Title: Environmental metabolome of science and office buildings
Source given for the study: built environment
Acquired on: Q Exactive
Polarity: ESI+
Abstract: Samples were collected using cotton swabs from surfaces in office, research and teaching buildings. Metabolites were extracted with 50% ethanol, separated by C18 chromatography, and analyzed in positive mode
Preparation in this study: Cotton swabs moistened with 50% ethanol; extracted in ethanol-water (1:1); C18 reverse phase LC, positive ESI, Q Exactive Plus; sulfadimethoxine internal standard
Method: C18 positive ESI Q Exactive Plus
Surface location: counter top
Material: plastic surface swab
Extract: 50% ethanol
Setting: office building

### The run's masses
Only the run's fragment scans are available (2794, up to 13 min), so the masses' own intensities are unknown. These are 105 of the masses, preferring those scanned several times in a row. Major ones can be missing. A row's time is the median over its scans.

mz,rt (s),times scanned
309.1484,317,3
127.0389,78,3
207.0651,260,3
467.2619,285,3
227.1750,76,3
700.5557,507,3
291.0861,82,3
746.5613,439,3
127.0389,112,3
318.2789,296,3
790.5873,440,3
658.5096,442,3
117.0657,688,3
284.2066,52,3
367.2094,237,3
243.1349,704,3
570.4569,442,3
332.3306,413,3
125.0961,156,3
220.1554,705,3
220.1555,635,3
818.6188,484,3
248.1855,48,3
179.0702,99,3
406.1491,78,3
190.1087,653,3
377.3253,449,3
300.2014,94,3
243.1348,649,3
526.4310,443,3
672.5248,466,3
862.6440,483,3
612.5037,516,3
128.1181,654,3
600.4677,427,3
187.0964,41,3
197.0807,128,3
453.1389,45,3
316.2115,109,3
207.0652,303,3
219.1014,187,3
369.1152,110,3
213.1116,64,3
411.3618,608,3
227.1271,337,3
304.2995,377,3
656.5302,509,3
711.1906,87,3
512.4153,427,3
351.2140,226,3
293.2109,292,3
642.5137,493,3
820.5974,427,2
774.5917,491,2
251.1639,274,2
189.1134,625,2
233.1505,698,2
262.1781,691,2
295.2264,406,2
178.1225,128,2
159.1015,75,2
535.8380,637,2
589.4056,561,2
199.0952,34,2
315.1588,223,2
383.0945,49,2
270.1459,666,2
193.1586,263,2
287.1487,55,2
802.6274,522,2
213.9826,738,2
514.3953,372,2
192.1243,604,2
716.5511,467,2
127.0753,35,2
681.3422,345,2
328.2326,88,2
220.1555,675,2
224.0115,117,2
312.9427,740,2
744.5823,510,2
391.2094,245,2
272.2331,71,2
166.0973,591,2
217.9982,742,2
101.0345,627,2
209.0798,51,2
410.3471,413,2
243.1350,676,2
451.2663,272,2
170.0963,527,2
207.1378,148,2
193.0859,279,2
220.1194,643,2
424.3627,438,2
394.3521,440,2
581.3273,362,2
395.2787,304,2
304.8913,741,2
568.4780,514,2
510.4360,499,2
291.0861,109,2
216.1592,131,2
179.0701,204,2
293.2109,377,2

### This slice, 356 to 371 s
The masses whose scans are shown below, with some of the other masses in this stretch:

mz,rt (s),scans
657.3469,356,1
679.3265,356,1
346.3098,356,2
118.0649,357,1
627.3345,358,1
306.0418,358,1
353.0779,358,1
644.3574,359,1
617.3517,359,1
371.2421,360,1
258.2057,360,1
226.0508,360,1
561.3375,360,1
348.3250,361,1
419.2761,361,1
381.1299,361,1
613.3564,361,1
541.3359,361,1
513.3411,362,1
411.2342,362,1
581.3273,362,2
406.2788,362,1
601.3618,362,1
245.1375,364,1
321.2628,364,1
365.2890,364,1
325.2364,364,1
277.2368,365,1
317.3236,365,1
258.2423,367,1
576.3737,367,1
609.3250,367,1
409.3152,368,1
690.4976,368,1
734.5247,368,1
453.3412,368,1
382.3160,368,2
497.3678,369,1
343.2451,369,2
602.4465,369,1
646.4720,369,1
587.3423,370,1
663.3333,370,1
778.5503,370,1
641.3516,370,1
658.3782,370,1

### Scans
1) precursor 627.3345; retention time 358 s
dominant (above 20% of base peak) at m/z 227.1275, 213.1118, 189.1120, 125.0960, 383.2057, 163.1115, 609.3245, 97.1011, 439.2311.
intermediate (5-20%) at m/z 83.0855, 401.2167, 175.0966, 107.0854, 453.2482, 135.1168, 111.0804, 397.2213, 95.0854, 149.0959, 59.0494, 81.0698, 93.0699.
Precursor loses H2O to 609.3245. Ranked ion formulas (unconfirmed): C30H52NaO12+, score 0.75. If right, neutral C30H52O12, [M+Na]+. Assuming C30H52NaO12+: peaks explained: 609.3245 C30H50NaO11+, 453.2482 C24H37O8+, 401.2167 C20H33O8+, 397.2213 C21H33O7+, 383.2057 C20H31O7+, 227.1275 C12H19O4+, 213.1118 C11H17O4+, 189.1120 C9H17O4+, 175.0966 C8H15O4+, 163.1115 C11H15O+, 149.0959 C10H13O+, 135.1168 C10H15+, 125.0960 C8H13O+, 111.0804 C7H11O+, 107.0854 C8H11+, 97.1011 C7H13+, 95.0854 C7H11+, 93.0699 C7H9+, 83.0855 C6H11+, 81.0698 C6H9+, 59.0494 C3H7O+.

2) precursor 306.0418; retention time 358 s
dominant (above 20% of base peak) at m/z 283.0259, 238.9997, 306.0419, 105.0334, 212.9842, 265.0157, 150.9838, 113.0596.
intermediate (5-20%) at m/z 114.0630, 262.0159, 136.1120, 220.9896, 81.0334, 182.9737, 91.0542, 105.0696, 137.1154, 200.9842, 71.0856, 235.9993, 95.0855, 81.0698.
Probably not a sample metabolite as such: iron adduct ion, FeC13H16NO4+.

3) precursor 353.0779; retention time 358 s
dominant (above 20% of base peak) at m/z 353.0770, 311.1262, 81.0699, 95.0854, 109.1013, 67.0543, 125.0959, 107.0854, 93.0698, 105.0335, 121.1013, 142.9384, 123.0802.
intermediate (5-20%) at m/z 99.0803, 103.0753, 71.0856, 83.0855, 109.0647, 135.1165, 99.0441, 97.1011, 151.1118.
C18H18KO5+; most likely C18H18O5 as [M+K]+. No structure assigned. A better scan would help confirm this.
Assigned peaks:
67.0543 = C5H7+
71.0856 = C5H11+
81.0699 = C6H9+
83.0855 = C6H11+
93.0698 = C7H9+
95.0854 = C7H11+
97.1011 = C7H13+
99.0441 = C5H7O2+
99.0803 = C6H11O+
103.0753 = C5H11O2+
105.0335 = C7H5O+
107.0854 = C8H11+
109.0647 = C7H9O+
109.1013 = C8H13+
121.1013 = C9H13+
123.0802 = C8H11O+
125.0959 = C8H13O+
135.1165 = C10H15+
142.9384 = C2KO5+
151.1118 = C10H15O+
353.0770 = precursor

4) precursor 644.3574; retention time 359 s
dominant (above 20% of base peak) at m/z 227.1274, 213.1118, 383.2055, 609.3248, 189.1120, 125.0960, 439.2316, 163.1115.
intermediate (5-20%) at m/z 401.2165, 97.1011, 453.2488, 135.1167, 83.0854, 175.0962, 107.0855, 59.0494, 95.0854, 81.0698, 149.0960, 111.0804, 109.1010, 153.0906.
Low-mass fragments fit 163.1115 C11H15O+, 149.0960 C10H13O+, 135.1167 C10H15+, 125.0960 C8H13O+, 111.0804 C7H11O+, 109.1010 C8H13+, 107.0855 C8H11+, 97.1011 C7H13+, 95.0854 C7H11+, 83.0854 C6H11+, 81.0698 C6H9+, 59.0494 C3H7O+. Ranked ion formulas (unconfirmed): C31H54N3O9S+, score 0.09.

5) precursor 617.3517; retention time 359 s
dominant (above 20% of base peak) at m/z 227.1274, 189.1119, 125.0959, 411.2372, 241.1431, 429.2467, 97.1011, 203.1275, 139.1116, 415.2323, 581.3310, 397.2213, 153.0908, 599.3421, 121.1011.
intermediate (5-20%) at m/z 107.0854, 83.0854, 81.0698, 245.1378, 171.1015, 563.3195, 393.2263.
Ion formula probably C31H53O12+.
Assigned peaks:
81.0698 = C6H9+
83.0854 = C6H11+
97.1011 = C7H13+
107.0854 = C8H11+
121.1011 = C9H13+
125.0959 = C8H13O+
139.1116 = C9H15O+
153.0908 = C9H13O2+
171.1015 = C9H15O3+
189.1119 = C9H17O4+
203.1275 = C10H19O4+
227.1274 = C12H19O4+
241.1431 = C13H21O4+
245.1378 = C12H21O5+
393.2263 = C22H33O6+
397.2213 = C21H33O7+
411.2372 = C22H35O7+
415.2323 = C21H35O8+
429.2467 = C22H37O8+ (loss of C9H16O4)
563.3195 = C31H47O9+ (loss of 3 H2O)
581.3310 = C31H49O10+ (loss of 2 H2O)
599.3421 = C31H51O11+ (loss of H2O)

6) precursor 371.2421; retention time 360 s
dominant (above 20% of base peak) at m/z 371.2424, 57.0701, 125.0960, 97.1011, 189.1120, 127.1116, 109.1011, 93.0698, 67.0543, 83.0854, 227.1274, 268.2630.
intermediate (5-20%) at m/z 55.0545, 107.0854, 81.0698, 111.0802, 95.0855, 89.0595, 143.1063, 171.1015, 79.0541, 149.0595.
Ion formula probably C20H35O6+.
Assigned peaks:
55.0545 = C4H7+
57.0701 = C4H9+
67.0543 = C5H7+
79.0541 = C6H7+
81.0698 = C6H9+
83.0854 = C6H11+
89.0595 = C4H9O2+
93.0698 = C7H9+
95.0855 = C7H11+
97.1011 = C7H13+
107.0854 = C8H11+
109.1011 = C8H13+
111.0802 = C7H11O+
125.0960 = C8H13O+
127.1116 = C8H15O+
143.1063 = C8H15O2+
149.0595 = C9H9O2+
171.1015 = C9H15O3+
189.1120 = C9H17O4+ (loss of C11H18O2)
227.1274 = C12H19O4+ (loss of C8H16O2)
371.2424 = precursor

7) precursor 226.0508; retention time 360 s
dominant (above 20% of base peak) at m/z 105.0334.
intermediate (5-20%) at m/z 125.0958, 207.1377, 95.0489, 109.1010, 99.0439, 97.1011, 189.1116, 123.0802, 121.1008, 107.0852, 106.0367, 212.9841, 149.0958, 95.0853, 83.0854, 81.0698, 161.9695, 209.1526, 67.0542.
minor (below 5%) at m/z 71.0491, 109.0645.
Not annotated.

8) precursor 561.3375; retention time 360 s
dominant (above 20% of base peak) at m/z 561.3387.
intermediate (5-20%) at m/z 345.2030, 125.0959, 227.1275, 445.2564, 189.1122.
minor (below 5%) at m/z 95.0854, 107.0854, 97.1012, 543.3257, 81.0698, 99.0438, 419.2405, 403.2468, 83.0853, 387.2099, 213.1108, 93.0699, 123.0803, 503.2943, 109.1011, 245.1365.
Ion formula probably C30H50NaO8+. A better scan would help confirm this.
Assigned peaks:
81.0698 = C6H9+
83.0853 = C6H11+
93.0699 = C7H9+
95.0854 = C7H11+
97.1012 = C7H13+
99.0438 = C5H7O2+
107.0854 = C8H11+
109.1011 = C8H13+
123.0803 = C8H11O+
125.0959 = C8H13O+
189.1122 = C9H17O4+
227.1275 = C12H19O4+
245.1365 = C10H22NaO5+
345.2030 = C19H30NaO4+
403.2468 = C24H35O5+
419.2405 = C22H36NaO6+ (loss of C8H14O2)
445.2564 = C24H38NaO6+ (loss of C6H12O2)
561.3387 = precursor

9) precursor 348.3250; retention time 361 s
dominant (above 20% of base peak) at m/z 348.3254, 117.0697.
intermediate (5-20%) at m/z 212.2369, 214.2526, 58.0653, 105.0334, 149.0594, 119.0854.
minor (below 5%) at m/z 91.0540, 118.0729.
Ion formula C23H42NO+; adduct and structure open. Class: Benzene and substituted derivatives. A better scan would help confirm this.
Candidates for C23H42NO [M]+, with the chance of each:
CCCCCCCCCCCC[N+](C)(C)C(C)C(O)c1ccccc1 (0.19)
not listed (0.81)
Assigned peaks:
58.0653 = C3H8N+
91.0540 = C7H7+
105.0334 = C7H5O+
117.0697 = C9H9+
119.0854 = C9H11+
212.2369 = C14H30N+ (loss of C9H12O)
214.2526 = C14H32N+ (loss of C9H10O)
348.3254 = precursor

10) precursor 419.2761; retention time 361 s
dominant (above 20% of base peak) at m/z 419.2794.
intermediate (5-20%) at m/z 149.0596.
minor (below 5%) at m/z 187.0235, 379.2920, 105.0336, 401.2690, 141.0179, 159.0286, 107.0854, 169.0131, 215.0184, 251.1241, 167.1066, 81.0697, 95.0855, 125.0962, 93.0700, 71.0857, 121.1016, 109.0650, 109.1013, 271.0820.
Low-mass fragments fit 167.1066 C10H15O2+, 159.0286 C6H7O5+, 141.0179 C6H5O4+, 125.0962 C8H13O+, 121.1016 C9H13+, 109.1013 C8H13+, 109.0650 C7H9O+, 107.0854 C8H11+, 95.0855 C7H11+, 93.0700 C7H9+, 81.0697 C6H9+, 71.0857 C5H11+.

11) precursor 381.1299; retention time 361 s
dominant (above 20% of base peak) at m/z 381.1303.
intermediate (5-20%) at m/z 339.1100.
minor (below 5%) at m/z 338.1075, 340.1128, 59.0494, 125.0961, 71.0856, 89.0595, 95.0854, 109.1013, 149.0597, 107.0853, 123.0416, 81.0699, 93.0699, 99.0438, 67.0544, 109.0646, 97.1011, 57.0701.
Ion formula C20H22NaO6+; adduct and structure open. Another ion of the same compound would help confirm this.

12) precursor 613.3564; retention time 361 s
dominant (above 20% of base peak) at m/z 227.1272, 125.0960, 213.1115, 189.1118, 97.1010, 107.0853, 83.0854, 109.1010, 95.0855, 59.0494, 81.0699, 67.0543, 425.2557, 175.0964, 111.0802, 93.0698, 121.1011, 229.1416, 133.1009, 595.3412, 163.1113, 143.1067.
Low-mass fragments fit 163.1113 C11H15O+, 143.1067 C8H15O2+, 133.1009 C10H13+, 125.0960 C8H13O+, 121.1011 C9H13+, 111.0802 C7H11O+, 109.1010 C8H13+, 107.0853 C8H11+, 97.1010 C7H13+, 95.0855 C7H11+, 93.0698 C7H9+, 83.0854 C6H11+, 81.0699 C6H9+, 67.0543 C5H7+, 59.0494 C3H7O+. Ranked ion formulas (unconfirmed): C32H53O11+, score 0.16; C31H50N4NaO7+, score 0.10.

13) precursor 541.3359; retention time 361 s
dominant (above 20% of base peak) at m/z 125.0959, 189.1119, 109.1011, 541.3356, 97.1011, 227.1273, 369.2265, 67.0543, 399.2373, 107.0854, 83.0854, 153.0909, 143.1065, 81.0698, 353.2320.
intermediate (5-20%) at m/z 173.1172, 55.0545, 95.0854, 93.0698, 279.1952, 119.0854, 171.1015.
Ion formula probably C29H49O9+. A better scan would help confirm this.
Assigned peaks:
55.0545 = C4H7+
67.0543 = C5H7+
81.0698 = C6H9+
83.0854 = C6H11+
93.0698 = C7H9+
95.0854 = C7H11+
97.1011 = C7H13+
107.0854 = C8H11+
109.1011 = C8H13+
119.0854 = C9H11+
125.0959 = C8H13O+
143.1065 = C8H15O2+
153.0909 = C9H13O2+
171.1015 = C9H15O3+
173.1172 = C9H17O3+
189.1119 = C9H17O4+
227.1273 = C12H19O4+
279.1952 = C17H27O3+
353.2320 = C20H33O5+ (loss of C9H16O4)
369.2265 = C20H33O6+ (loss of C9H16O3)
399.2373 = C21H35O7+ (loss of C8H14O2)
541.3356 = precursor

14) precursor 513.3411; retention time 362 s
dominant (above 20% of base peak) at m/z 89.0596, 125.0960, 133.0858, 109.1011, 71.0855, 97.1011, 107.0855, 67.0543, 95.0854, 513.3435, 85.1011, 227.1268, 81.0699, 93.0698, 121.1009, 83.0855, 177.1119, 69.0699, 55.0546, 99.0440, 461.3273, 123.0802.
Ion formula probably C26H50NaO8+. A better scan would help confirm this.
Assigned peaks:
55.0546 = C4H7+
67.0543 = C5H7+
69.0699 = C5H9+
71.0855 = C5H11+
81.0699 = C6H9+
83.0855 = C6H11+
85.1011 = C6H13+
89.0596 = C4H9O2+
93.0698 = C7H9+
95.0854 = C7H11+
97.1011 = C7H13+
99.0440 = C5H7O2+
107.0855 = C8H11+
109.1011 = C8H13+
121.1009 = C9H13+
123.0802 = C8H11O+
125.0960 = C8H13O+
133.0858 = C6H13O3+
177.1119 = C8H17O4+
227.1268 = C12H19O4+
513.3435 = precursor

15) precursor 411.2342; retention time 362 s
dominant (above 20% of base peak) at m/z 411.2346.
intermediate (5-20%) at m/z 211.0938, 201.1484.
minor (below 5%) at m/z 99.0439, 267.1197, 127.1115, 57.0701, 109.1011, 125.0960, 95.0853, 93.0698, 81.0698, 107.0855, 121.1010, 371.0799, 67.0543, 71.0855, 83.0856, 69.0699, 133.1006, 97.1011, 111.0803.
Ion formula probably C20H36NaO7+.
Assigned peaks:
57.0701 = C4H9+
67.0543 = C5H7+
69.0699 = C5H9+
71.0855 = C5H11+
81.0698 = C6H9+
83.0856 = C6H11+
93.0698 = C7H9+
95.0853 = C7H11+
97.1011 = C7H13+
99.0439 = C5H7O2+
107.0855 = C8H11+
109.1011 = C8H13+
111.0803 = C7H11O+
121.1010 = C9H13+
125.0960 = C8H13O+
127.1115 = C8H15O+
133.1006 = C10H13+
201.1484 = C11H21O3+
211.0938 = C9H16NaO4+
267.1197 = C12H20NaO5+ (loss of C8H16O2)
411.2346 = precursor

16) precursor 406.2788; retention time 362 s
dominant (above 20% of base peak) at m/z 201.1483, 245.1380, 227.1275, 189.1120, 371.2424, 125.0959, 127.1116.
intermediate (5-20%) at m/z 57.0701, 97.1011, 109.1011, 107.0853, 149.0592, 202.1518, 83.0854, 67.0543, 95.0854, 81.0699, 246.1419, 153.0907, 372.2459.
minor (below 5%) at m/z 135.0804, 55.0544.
Ion formula probably C20H40NO7+.
Assigned peaks:
55.0544 = C4H7+
57.0701 = C4H9+
67.0543 = C5H7+
81.0699 = C6H9+
83.0854 = C6H11+
95.0854 = C7H11+
97.1011 = C7H13+
107.0853 = C8H11+
109.1011 = C8H13+
125.0959 = C8H13O+
127.1116 = C8H15O+
135.0804 = C9H11O+
149.0592 = C9H9O2+
153.0907 = C9H13O2+
189.1120 = C9H17O4+
201.1483 = C11H21O3+
245.1380 = C12H21O5+ (loss of C8H19NO2)
371.2424 = C20H35O6+ (loss of H2O + NH3)

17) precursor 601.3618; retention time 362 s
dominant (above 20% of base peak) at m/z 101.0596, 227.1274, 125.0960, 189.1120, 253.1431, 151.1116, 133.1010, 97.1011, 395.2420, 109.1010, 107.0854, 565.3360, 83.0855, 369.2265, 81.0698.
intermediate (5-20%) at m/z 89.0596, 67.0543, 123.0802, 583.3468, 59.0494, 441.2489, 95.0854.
Low-mass fragments fit 151.1116 C10H15O+, 133.1010 C10H13+, 125.0960 C8H13O+, 123.0802 C8H11O+, 109.1010 C8H13+, 107.0854 C8H11+, 101.0596 C5H9O2+, 97.1011 C7H13+, 95.0854 C7H11+, 89.0596 C4H9O2+, 83.0855 C6H11+, 81.0698 C6H9+, 67.0543 C5H7+, 59.0494 C3H7O+. Often a marker: 89.0596 (polyethylene glycol unit); isomers are possible.

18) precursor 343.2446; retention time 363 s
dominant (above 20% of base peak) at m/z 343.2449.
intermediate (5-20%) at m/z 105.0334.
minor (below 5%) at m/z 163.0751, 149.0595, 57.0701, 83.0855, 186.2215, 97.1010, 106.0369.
Ion formula probably C17H36NaO5+. Another ion of the same compound would help confirm this.

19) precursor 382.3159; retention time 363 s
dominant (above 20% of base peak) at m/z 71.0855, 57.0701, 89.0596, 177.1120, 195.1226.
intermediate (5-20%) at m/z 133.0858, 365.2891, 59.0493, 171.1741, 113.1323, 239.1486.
Tentatively 3,6,9,12,15-Pentaoxatetracosan-1-ol, CCCCCCCCCOCCOCCOCCOCCOCCO or a related isomer (C19H40O6, [M+NH4]+).
Assigned peaks:
57.0701 = C4H9+
59.0493 = C3H7O+
71.0855 = C5H11+
89.0596 = C4H9O2+
113.1323 = C8H17+
133.0858 = C6H13O3+
171.1741 = C11H23O+
177.1120 = C8H17O4+
195.1226 = C8H19O5+ (loss of C11H25NO)
239.1486 = C10H23O6+ (loss of C9H21N)
365.2891 = C19H41O6+ (loss of NH3)

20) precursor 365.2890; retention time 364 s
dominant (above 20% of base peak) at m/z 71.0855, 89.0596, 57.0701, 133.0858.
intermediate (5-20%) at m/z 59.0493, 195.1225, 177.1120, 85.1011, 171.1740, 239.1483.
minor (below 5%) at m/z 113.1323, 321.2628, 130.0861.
Appears at about the same time as scan 19, and together they fit one molecule, C19H40O6, as [M+NH4]+ there and [M+H]+ here. The ion is then C19H41O6+.
Assigned peaks:
57.0701 = C4H9+
59.0493 = C3H7O+
71.0855 = C5H11+
85.1011 = C6H13+
89.0596 = C4H9O2+
133.0858 = C6H13O3+
171.1740 = C11H23O+ (loss of C8H18O5)
177.1120 = C8H17O4+ (loss of C11H24O2)
195.1225 = C8H19O5+ (loss of C11H22O)
239.1483 = C10H23O6+ (loss of C9H18)

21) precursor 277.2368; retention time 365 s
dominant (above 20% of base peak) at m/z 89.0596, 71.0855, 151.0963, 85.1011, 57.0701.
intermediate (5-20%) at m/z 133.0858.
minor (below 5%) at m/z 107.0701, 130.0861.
Ion formula C15H33O4+; adduct and structure open.
Assigned peaks:
57.0701 = C4H9+
71.0855 = C5H11+
85.1011 = C6H13+ (loss of C9H20O4)
107.0701 = C4H11O3+ (loss of C11H22O)
151.0963 = C6H15O4+ (loss of C9H18)

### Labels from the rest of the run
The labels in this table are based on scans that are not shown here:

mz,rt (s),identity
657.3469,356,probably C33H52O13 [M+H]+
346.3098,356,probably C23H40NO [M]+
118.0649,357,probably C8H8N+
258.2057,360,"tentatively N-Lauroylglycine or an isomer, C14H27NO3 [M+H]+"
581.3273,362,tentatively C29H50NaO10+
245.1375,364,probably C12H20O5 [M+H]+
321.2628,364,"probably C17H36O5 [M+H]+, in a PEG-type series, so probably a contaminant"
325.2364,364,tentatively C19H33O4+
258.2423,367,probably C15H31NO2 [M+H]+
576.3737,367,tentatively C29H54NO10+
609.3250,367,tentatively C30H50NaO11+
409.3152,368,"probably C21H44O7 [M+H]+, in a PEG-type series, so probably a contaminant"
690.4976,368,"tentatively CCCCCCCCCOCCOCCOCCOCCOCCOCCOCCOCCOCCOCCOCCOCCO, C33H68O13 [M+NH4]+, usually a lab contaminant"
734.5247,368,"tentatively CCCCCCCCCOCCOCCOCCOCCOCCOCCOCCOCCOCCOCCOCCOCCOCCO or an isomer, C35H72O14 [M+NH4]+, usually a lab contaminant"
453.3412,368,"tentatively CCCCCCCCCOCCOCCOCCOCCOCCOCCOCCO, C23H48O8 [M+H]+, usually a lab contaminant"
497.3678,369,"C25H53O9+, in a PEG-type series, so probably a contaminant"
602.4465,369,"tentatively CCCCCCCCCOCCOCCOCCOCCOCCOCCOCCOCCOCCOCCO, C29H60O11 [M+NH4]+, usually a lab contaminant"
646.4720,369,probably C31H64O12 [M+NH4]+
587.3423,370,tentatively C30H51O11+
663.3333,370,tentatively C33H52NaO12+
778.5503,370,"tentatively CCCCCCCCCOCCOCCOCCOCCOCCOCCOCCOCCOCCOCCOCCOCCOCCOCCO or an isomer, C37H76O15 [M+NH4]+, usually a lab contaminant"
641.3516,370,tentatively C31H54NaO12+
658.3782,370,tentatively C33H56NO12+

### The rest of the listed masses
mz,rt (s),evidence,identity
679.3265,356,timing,probably [M+Na]+ of the molecule that gives 657.3469 (C33H52O13)
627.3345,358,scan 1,unknown
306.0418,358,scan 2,probably an iron adduct ion
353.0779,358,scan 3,probably C18H18O5 [M+K]+
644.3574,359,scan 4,unknown
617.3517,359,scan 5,tentatively C31H53O12+
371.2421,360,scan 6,tentatively C20H35O6+
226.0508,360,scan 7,unknown
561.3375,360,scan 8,tentatively C30H50NaO8+
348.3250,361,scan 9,probably C23H42NO+
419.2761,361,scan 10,unknown
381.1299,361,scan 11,probably C20H22NaO6+
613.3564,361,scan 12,unknown
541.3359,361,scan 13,tentatively C29H49O9+
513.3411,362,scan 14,tentatively C26H50NaO8+
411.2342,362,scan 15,tentatively C20H36NaO7+
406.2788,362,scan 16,tentatively C20H40NO7+
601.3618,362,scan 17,unknown
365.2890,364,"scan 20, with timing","probably [M+H]+ of the molecule that gives 382.3160 (tentatively 3,6,9,12,15-Pentaoxatetracosan-1-ol or an isomer), usually a lab contaminant"
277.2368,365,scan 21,"C15H33O4+, in a PEG-type series, so probably a contaminant"
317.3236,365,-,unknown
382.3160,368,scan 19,"tentatively 3,6,9,12,15-Pentaoxatetracosan-1-ol or an isomer, C19H40O6 [M+NH4]+, usually a lab contaminant"
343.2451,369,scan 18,tentatively C17H36NaO5+

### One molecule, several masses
- At 356 s, 2 masses probably come from one molecule, C33H52O13: 657.3469 [M+H]+ and 679.3265 [M+Na]+.
- At 368 s, 2 masses probably come from one molecule, tentatively 3,6,9,12,15-Pentaoxatetracosan-1-ol or an isomer (C19H40O6), usually a lab contaminant: 382.3160 [M+NH4]+ and 365.2890 [M+H]+.